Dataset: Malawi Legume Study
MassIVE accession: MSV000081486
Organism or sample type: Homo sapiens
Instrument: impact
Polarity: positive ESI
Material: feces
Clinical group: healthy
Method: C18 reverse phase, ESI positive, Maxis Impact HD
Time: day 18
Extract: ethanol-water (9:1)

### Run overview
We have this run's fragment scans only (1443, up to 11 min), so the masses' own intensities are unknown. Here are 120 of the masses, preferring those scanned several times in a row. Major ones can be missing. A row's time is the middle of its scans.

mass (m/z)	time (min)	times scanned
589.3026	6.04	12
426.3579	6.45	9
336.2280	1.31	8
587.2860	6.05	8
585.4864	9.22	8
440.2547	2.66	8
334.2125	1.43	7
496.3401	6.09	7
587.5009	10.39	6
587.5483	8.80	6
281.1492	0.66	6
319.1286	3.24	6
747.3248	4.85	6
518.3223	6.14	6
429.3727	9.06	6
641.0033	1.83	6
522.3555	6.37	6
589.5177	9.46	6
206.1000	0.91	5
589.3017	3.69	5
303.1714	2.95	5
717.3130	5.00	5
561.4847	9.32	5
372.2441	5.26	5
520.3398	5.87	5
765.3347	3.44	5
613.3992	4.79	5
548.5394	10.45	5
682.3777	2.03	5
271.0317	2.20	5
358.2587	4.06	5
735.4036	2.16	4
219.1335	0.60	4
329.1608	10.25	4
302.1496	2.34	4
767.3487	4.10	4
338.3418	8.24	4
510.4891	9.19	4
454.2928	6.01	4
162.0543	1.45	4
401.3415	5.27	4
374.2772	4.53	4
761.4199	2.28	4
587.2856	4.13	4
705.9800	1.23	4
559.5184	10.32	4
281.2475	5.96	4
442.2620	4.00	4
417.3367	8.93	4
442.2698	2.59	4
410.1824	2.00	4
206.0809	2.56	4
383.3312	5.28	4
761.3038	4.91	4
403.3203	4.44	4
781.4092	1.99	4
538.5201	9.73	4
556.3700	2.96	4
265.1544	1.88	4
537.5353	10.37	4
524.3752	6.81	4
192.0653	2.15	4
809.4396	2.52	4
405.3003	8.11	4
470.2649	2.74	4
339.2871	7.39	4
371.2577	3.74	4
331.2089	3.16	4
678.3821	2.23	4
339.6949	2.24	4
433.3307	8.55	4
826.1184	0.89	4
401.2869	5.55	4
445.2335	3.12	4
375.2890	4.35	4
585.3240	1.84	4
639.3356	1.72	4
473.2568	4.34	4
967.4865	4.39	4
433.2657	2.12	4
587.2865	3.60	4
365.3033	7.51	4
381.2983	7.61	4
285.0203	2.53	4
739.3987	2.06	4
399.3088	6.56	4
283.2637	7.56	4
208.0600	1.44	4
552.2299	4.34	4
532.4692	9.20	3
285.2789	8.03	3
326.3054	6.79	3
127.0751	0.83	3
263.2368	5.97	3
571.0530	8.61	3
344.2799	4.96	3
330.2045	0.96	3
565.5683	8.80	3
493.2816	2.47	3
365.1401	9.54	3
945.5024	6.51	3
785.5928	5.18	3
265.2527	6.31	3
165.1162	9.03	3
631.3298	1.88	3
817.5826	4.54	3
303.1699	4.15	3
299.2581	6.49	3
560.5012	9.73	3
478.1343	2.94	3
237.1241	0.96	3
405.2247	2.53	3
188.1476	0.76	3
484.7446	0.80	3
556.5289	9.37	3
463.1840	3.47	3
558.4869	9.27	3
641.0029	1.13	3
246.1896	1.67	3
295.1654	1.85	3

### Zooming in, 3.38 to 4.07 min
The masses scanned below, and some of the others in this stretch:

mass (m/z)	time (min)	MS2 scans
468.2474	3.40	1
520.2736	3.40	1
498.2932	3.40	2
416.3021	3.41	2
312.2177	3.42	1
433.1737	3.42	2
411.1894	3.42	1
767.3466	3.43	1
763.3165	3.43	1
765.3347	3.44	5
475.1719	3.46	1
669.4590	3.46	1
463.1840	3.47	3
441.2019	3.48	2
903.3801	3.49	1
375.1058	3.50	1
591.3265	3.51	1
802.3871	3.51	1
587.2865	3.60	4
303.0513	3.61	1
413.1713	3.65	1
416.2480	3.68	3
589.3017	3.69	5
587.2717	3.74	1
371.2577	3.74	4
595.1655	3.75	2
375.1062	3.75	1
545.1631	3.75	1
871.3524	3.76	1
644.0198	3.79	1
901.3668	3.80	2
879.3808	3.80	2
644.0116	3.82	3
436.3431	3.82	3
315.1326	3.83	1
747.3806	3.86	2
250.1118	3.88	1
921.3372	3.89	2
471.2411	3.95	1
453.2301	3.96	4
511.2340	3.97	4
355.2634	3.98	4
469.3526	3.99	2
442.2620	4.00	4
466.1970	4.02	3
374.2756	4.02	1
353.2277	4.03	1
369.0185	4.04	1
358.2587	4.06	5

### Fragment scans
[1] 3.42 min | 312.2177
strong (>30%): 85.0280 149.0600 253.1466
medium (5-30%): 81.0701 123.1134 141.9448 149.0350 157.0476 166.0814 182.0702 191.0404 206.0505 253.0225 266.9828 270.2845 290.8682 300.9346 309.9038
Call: Low-mass fragments fit 85.0280 C4H5O2+, 81.0701 C6H9+.

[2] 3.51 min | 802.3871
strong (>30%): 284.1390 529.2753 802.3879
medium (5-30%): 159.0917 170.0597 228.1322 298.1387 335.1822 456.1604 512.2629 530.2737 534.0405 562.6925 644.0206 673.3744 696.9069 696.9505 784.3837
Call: C40H52N9O9+; most likely C40H51N9O9 as [M+H]+. No structure assigned. Likely class: Carboxylic acids and derivatives. A better scan would help confirm this.
Peak assignments:
802.3879 = precursor
529.2753 = C26H37N6O6+
456.1604 = C20H22N7O6+
335.1822 = C15H23N6O3+
298.1387 = C13H20N3O5+
284.1390 = C16H18N3O2+
228.1322 = C8H16N6O2+•
170.0597 = C11H8NO+
159.0917 = C10H11N2+
Possible structures for C40H51N9O9 [M+H]+ (probability):
CC(C)C(NC(=O)C(CCC(N)=O)NC(=O)C(Cc1c[nH]c2ccccc12)NC(=O)C1CCCN1C(=O)C(Cc1c[nH]c2ccccc12)NC(=O)C(N)CO)C(=O)O (in silico) (0.14)
not listed (0.86)

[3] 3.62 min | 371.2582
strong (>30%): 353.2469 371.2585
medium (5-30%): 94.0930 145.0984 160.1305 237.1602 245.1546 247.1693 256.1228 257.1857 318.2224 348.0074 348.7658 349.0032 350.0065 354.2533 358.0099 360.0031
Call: Tentative composition C24H35O3+.

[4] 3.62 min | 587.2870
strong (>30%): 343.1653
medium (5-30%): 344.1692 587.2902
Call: C33H39N4O6+; most likely C33H38N4O6 as [M+H]+. No structure assigned. Likely class: Tetrapyrroles and derivatives.
Peak assignments:
587.2902 = precursor
343.1653 = C19H23N2O4+
Possible structures for C33H38N4O6 [M+H]+ (probability):
C=CC1=C(C)C(Cc2[nH]c(C=C3N=C(CC4NC(=O)C(C)=C4C=C)C(C)=C3CCC(=O)O)c(CCC(=O)O)c2C)NC1=O (in silico) (0.13)
not listed (0.87)

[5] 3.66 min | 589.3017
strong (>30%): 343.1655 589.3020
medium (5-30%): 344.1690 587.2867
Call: Tentatively C=CC1=C(C)C(CC2=NC(=Cc3[nH]c(CC4NC(=O)C(C)=C4CC)c(C)c3CCC(=O)O)C(CCC(=O)O)=C2C)NC1=O (C33H40N4O6, [M+H]+). Likely class: Tetrapyrroles and derivatives.
Peak assignments:
589.3020 = precursor
343.1655 = C19H23N2O4+
Possible structures for C33H40N4O6 [M+H]+ (probability):
C=CC1=C(C)C(CC2=NC(=Cc3[nH]c(CC4NC(=O)C(C)=C4CC)c(C)c3CCC(=O)O)C(CCC(=O)O)=C2C)NC1=O (0.59)
not listed (0.41)

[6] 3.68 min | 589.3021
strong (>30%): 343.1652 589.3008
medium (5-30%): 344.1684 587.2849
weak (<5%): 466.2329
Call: Tentatively C=CC1=C(C)C(CC2=NC(=Cc3[nH]c(CC4NC(=O)C(C)=C4CC)c(C)c3CCC(=O)O)C(CCC(=O)O)=C2C)NC1=O (C33H40N4O6, [M+H]+). Likely class: Tetrapyrroles and derivatives.
Peak assignments:
589.3008 = precursor
466.2329 = C26H32N3O5+
343.1652 = C19H23N2O4+
Possible structures for C33H40N4O6 [M+H]+ (probability):
C=CC1=C(C)C(CC2=NC(=Cc3[nH]c(CC4NC(=O)C(C)=C4CC)c(C)c3CCC(=O)O)C(CCC(=O)O)=C2C)NC1=O (0.59)
not listed (0.41)

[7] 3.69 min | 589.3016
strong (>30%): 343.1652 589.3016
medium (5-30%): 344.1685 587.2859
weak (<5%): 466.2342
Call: Tentatively C=CC1=C(C)C(CC2=NC(=Cc3[nH]c(CC4NC(=O)C(C)=C4CC)c(C)c3CCC(=O)O)C(CCC(=O)O)=C2C)NC1=O (C33H40N4O6, [M+H]+). Likely class: Tetrapyrroles and derivatives.
Peak assignments:
589.3016 = precursor
343.1652 = C19H23N2O4+
Possible structures for C33H40N4O6 [M+H]+ (probability):
C=CC1=C(C)C(CC2=NC(=Cc3[nH]c(CC4NC(=O)C(C)=C4CC)c(C)c3CCC(=O)O)C(CCC(=O)O)=C2C)NC1=O (0.59)
not listed (0.41)

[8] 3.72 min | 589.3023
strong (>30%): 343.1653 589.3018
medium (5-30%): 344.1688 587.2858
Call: Tentatively C=CC1=C(C)C(CC2=NC(=Cc3[nH]c(CC4NC(=O)C(C)=C4CC)c(C)c3CCC(=O)O)C(CCC(=O)O)=C2C)NC1=O (C33H40N4O6, [M+H]+).
Peak assignments:
589.3018 = precursor
343.1653 = C19H23N2O4+
Possible structures for C33H40N4O6 [M+H]+ (probability):
C=CC1=C(C)C(CC2=NC(=Cc3[nH]c(CC4NC(=O)C(C)=C4CC)c(C)c3CCC(=O)O)C(CCC(=O)O)=C2C)NC1=O (0.59)
not listed (0.41)

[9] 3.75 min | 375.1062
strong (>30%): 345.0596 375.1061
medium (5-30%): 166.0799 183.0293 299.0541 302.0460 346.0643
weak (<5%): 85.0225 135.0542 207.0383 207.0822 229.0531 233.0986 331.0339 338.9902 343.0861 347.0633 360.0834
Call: Tentative composition C19H19O8+.
Peak assignments:
375.1061 = precursor
345.0596 = C17H13O8+
299.0541 = C16H11O6+
183.0293 = C8H7O5+

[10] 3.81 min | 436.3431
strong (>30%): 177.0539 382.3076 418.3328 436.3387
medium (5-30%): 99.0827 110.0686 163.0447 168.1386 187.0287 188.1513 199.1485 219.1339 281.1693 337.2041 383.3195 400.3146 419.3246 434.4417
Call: Tentative composition C26H46NO4+.

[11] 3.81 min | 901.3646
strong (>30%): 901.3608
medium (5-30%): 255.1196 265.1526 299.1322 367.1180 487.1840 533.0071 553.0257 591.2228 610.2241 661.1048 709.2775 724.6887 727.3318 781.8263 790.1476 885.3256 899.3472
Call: Tentative composition C48H54N4NaO12+. Another ion of the same compound would help confirm this.
Peak assignments:
901.3608 = precursor
661.1048 = C33H22N2NaO12+
610.2241 = C30H37NNaO11+
265.1526 = C12H22N2NaO3+
255.1196 = C11H20NaO5+

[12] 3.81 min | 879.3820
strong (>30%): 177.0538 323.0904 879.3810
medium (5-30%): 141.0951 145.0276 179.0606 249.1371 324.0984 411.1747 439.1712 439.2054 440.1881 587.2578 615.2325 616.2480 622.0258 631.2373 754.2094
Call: Tentative composition C48H55N4O12+. A better scan would help confirm this.
Peak assignments:
879.3810 = precursor
631.2373 = C33H35N4O9+
616.2480 = C30H38N3O11+
615.2325 = C34H35N2O9+
587.2578 = C30H39N2O10+
439.1712 = C20H27N2O9+
324.0984 = C19H16O5+•
323.0904 = C19H15O5+
249.1371 = C17H17N2+
177.0538 = C10H9O3+
145.0276 = C9H5O2+

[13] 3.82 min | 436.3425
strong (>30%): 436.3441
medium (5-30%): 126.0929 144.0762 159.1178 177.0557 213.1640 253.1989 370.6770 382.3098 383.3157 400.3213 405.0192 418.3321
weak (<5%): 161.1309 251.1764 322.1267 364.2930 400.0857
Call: Ranked ion formulas (unconfirmed): C26H46NO4+ 0.71. If right, neutral C26H45NO4, [M+H]+. If C26H46NO4+: fragment formulas: 418.3321 C26H44NO3+, 400.3213 C26H42NO2+, 383.3157 C23H43O4+, 382.3098 C26H40NO+, 213.1640 C16H21+. Precursor loses H2O to 418.3321, 2 H2O to 400.3213, 3 H2O to 382.3098.

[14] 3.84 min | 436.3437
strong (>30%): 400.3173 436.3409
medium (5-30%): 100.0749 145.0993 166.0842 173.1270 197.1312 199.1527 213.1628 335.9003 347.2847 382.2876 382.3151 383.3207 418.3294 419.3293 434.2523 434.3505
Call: Tentative composition C26H46NO4+. A better scan would help confirm this.

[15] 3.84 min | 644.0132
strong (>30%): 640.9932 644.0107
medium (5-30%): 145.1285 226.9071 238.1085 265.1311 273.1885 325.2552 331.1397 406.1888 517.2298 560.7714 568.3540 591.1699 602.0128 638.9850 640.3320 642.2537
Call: Unassigned.

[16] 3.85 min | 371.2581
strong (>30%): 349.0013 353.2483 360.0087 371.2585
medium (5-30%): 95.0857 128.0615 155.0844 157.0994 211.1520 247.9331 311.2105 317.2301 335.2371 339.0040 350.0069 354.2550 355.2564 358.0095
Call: Composition C24H35O3+; not identified further.

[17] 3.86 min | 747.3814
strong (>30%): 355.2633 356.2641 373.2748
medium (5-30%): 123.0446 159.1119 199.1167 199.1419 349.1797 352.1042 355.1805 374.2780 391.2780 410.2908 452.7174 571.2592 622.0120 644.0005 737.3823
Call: Tentative composition C36H59O16+.

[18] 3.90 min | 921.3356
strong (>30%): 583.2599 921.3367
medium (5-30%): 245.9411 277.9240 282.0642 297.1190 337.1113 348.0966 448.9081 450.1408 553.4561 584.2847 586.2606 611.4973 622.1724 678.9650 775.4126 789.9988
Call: Tentative composition C42H58NaO21+. A better scan would help confirm this.

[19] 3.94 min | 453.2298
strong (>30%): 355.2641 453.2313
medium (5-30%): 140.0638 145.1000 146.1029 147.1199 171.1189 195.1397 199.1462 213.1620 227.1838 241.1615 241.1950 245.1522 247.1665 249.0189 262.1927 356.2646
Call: Tentative composition C24H37O6S+.

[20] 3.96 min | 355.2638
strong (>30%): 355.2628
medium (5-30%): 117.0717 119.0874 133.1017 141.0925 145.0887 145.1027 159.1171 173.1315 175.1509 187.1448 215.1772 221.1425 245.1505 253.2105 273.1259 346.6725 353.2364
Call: Composition C24H35O2+; not identified further. A better scan would help confirm this.

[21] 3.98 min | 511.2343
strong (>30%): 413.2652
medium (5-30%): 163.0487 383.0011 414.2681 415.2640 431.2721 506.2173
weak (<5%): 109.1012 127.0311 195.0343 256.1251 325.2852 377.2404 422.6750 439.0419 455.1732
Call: C24H40NaO8S+; most likely C24H40O8S as [M+Na]+. No structure assigned. Likely class: Steroids and steroid derivatives.
Peak assignments:
413.2652 = C24H38NaO4+
109.1012 = C8H13+

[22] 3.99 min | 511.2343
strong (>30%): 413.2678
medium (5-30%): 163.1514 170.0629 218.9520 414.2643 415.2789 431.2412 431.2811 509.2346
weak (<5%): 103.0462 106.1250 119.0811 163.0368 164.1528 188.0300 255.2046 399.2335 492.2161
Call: C24H40NaO8S+; most likely C24H40O8S as [M+Na]+. No structure assigned.

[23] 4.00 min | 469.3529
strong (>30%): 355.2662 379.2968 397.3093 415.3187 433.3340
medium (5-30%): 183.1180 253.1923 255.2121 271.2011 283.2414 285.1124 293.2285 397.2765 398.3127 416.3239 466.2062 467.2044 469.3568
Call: Composition C27H49O6+; not identified further. A better scan would help confirm this.

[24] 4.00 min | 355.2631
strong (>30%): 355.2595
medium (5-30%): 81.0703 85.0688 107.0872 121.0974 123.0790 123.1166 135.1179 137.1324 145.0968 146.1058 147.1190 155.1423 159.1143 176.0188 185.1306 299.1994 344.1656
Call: Precursor loses C4H8 to 299.1994. Low-mass fragments fit 155.1423 C10H19O+, 145.0968 C6H13N2O2+, 137.1324 C10H17+, 123.1166 C9H15+, 121.0974 C4H13N2O2+.

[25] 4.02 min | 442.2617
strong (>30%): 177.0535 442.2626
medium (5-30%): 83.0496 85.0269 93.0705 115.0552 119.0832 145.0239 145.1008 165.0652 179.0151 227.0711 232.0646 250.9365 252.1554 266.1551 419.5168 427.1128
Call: Low-mass fragments fit 145.1008 C11H13+.

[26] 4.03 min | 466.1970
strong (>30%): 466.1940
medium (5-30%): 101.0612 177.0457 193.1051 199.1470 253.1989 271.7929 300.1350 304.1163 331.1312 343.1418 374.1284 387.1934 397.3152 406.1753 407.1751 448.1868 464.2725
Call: Tentative composition C25H28N3O6+.

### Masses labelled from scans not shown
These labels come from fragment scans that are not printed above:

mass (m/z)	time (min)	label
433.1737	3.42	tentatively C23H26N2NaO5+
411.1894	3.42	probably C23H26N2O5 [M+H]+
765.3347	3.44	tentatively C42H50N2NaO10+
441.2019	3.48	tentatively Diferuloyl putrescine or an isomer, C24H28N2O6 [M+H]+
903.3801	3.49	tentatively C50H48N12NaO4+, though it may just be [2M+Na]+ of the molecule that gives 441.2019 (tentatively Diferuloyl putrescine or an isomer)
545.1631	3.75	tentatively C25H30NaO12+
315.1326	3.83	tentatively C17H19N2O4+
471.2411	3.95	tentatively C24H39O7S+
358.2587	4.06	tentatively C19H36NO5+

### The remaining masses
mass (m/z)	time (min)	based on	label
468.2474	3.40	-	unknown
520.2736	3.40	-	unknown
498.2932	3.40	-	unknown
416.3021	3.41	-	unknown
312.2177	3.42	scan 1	unknown
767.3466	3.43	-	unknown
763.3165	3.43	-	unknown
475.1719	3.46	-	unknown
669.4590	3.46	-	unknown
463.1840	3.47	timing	probably [M+Na]+ of the molecule that gives 441.2019 (tentatively Diferuloyl putrescine or an isomer)
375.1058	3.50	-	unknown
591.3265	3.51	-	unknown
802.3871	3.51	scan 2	probably C40H51N9O9 [M+H]+
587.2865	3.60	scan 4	probably C33H38N4O6 [M+H]+
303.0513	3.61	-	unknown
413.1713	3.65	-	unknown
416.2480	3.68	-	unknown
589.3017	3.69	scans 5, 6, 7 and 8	tentatively C=CC1=C(C)C(CC2=NC(=Cc3[nH]c(CC4NC(=O)C(C)=C4CC)c(C)c3CCC(=O)O)C(CCC(=O)O)=C2C)NC1=O, C33H40N4O6 [M+H]+
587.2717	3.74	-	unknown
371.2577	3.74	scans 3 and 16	tentatively C24H35O3+
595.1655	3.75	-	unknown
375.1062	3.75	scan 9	tentatively C19H19O8+
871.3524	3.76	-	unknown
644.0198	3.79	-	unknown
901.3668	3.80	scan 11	tentatively C48H54N4NaO12+
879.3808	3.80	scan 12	tentatively C48H55N4O12+
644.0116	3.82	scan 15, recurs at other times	unknown (perhaps background, or a peak's tail)
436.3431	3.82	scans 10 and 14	tentatively C26H46NO4+
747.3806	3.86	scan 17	tentatively C36H59O16+
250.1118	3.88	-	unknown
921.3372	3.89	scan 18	tentatively C42H58NaO21+
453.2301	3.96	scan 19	tentatively C24H37O6S+
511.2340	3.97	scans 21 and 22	probably C24H40O8S [M+Na]+
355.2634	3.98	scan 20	probably C24H35O2+
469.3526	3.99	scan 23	probably C27H49O6+
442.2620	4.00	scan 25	unknown
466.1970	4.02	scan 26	tentatively C25H28N3O6+
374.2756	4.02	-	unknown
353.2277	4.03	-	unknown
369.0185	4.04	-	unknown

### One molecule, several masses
- At 3.48 min, 2 masses probably come from one molecule, tentatively Diferuloyl putrescine or an isomer (C24H28N2O6): 441.2019 [M+H]+ and 463.1840 [M+Na]+.